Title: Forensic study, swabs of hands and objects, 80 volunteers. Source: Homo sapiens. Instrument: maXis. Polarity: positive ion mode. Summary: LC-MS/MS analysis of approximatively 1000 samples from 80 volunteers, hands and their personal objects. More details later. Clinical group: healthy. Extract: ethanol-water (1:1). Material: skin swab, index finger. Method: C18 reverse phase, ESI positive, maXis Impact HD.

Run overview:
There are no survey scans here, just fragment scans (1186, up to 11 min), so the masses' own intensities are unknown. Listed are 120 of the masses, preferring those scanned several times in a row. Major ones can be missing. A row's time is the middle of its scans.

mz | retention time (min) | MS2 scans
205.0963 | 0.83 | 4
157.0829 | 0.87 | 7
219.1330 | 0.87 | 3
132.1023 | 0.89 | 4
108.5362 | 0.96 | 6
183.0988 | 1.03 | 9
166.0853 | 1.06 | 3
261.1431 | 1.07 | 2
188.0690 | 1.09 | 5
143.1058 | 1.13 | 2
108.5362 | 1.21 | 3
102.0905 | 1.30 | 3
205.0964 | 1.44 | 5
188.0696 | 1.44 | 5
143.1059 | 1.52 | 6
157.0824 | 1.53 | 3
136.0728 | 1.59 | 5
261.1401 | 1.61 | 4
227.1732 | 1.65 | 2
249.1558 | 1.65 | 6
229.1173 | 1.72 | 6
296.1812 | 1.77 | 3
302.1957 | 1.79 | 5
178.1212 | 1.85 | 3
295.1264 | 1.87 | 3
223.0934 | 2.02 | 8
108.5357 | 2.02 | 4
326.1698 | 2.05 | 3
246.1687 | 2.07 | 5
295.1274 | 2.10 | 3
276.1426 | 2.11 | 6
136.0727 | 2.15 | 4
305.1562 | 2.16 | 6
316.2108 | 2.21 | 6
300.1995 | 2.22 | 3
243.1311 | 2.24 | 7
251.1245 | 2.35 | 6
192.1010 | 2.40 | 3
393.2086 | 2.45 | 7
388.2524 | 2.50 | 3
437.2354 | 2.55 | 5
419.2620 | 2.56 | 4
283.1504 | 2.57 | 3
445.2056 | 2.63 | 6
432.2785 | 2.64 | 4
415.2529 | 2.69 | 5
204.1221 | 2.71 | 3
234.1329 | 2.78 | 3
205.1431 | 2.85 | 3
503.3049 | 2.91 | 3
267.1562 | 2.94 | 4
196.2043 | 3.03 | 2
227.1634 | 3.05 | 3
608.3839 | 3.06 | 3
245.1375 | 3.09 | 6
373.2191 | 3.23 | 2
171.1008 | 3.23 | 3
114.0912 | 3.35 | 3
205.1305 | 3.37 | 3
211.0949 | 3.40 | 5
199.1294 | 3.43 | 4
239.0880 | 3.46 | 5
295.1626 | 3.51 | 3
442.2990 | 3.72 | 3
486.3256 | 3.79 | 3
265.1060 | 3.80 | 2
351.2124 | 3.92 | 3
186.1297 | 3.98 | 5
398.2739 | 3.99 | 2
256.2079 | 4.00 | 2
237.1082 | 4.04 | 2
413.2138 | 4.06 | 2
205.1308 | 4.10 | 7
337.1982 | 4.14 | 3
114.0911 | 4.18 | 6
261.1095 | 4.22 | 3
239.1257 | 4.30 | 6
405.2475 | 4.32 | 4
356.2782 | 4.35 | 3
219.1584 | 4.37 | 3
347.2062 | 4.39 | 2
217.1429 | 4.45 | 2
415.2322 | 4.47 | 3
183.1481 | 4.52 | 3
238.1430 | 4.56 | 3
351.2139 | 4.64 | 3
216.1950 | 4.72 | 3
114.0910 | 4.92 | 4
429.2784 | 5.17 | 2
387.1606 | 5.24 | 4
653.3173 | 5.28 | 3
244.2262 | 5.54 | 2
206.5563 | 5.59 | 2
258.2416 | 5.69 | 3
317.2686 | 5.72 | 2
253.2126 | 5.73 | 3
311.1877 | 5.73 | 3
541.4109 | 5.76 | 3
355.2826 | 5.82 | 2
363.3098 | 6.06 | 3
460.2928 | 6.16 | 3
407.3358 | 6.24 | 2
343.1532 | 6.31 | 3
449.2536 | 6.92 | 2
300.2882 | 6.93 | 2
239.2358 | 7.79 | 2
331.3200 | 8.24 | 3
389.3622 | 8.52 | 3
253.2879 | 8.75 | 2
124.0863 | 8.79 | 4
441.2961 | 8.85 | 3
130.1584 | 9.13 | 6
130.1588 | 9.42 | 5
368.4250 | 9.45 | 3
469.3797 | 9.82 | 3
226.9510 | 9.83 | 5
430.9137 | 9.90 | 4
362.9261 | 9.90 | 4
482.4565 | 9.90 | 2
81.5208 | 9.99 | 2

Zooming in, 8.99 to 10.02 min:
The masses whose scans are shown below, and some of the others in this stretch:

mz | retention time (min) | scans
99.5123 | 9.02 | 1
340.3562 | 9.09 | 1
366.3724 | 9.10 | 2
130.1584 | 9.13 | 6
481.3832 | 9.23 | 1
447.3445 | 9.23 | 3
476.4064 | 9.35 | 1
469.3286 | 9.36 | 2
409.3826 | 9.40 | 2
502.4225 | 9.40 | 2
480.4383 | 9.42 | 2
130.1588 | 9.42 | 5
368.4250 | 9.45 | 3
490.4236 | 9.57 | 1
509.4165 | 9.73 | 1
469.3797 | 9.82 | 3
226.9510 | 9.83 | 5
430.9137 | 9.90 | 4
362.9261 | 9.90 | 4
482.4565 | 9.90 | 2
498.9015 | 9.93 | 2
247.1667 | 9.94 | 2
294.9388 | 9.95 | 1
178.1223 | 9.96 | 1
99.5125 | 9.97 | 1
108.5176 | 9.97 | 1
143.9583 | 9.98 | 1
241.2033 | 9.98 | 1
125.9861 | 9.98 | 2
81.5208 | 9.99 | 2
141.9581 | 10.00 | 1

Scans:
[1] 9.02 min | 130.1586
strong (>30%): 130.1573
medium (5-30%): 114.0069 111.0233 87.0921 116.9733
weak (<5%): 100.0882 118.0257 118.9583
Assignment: Best ion formula, uncertain: C8H20N+.

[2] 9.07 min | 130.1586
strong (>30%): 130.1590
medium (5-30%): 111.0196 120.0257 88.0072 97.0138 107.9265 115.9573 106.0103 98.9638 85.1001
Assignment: Best ion formula, uncertain: C8H20N+.

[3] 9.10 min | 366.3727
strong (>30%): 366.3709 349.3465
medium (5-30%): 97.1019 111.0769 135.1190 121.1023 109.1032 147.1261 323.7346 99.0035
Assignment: A weak lead: FA 24:1 amide, C24H47NO, [M+H]+.

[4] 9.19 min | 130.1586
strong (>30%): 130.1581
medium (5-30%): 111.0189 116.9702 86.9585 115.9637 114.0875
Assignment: Best ion formula, uncertain: C8H20N+.

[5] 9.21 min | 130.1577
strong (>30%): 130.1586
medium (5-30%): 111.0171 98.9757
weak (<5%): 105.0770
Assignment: Best ion formula, uncertain: C8H20N+. A better scan would help confirm this.

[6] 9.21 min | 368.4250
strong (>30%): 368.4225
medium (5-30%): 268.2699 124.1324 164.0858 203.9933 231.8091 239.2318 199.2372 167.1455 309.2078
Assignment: Best ion formula, uncertain: C25H54N+. A better scan would help confirm this.

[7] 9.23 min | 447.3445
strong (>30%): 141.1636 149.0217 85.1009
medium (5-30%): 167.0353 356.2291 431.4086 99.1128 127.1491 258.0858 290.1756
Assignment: Tentatively CC(CC(=O)OCC(C)(C)C)C1CCC2C3C(O)CC4CC(=O)CCC4(C)C3CCC12C or a related isomer (C28H46O4, [M+H]+).

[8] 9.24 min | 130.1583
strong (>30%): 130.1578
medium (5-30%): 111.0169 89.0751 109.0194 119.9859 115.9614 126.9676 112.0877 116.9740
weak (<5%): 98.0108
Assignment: Best ion formula, uncertain: C8H20N+.

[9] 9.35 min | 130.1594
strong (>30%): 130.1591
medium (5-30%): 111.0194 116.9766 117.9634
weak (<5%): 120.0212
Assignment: Best ion formula, uncertain: C8H20N+. A better scan would help confirm this.

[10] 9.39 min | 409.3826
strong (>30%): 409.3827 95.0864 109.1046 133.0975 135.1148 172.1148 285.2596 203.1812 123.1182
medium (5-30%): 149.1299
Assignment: Best ion formula, uncertain: C30H49+. A better scan would help confirm this. Much of the strong signal is not assigned to this ion.

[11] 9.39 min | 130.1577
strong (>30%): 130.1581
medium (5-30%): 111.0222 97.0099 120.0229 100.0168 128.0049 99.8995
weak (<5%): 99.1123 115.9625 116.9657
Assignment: Best ion formula, uncertain: C8H20N+. A better scan would help confirm this.

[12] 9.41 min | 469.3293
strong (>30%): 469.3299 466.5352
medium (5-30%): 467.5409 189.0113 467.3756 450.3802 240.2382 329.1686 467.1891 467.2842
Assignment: Best ion formula, uncertain: C28H46NaO4+. Another ion of the same compound would help confirm this.

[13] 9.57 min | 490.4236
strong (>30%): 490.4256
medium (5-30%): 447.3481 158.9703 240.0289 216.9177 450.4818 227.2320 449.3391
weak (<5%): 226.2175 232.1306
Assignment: Best ion formula, uncertain: C29H57NNaO3+. Another ion of the same compound would help confirm this.

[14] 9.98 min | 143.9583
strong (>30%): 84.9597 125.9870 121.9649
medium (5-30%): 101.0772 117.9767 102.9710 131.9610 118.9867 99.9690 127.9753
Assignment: Likely inorganic or metal-containing ion.

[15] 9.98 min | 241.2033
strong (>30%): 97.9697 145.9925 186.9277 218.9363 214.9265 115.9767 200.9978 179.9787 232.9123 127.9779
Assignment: Unassigned.

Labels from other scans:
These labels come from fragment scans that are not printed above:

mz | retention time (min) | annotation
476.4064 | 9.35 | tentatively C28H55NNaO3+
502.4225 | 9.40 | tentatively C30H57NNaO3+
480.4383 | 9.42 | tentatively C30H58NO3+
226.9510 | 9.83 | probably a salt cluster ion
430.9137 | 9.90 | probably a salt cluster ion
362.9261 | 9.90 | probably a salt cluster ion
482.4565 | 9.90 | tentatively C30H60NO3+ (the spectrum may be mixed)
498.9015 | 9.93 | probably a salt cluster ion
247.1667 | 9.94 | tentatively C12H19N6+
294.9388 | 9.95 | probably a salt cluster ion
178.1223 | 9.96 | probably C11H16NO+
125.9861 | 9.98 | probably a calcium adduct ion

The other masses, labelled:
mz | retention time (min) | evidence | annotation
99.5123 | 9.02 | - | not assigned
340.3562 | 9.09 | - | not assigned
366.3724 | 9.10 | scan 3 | tentatively FA 24:1 amide, C24H47NO [M+H]+, usually a lab contaminant
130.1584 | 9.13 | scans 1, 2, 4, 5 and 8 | tentatively C8H20N+
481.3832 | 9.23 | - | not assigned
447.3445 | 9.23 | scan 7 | tentatively CC(CC(=O)OCC(C)(C)C)C1CCC2C3C(O)CC4CC(=O)CCC4(C)C3CCC12C or an isomer, C28H46O4 [M+H]+
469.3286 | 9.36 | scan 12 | tentatively C28H46NaO4+
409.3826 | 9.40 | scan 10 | tentatively C30H49+ (the spectrum may be mixed)
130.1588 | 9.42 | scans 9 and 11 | tentatively C8H20N+
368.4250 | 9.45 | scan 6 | tentatively C25H54N+
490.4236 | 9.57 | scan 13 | tentatively C29H57NNaO3+
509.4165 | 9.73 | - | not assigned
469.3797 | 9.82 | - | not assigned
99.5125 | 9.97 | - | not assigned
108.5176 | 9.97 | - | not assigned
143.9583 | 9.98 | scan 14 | probably an inorganic or metal-containing ion
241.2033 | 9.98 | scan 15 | not assigned
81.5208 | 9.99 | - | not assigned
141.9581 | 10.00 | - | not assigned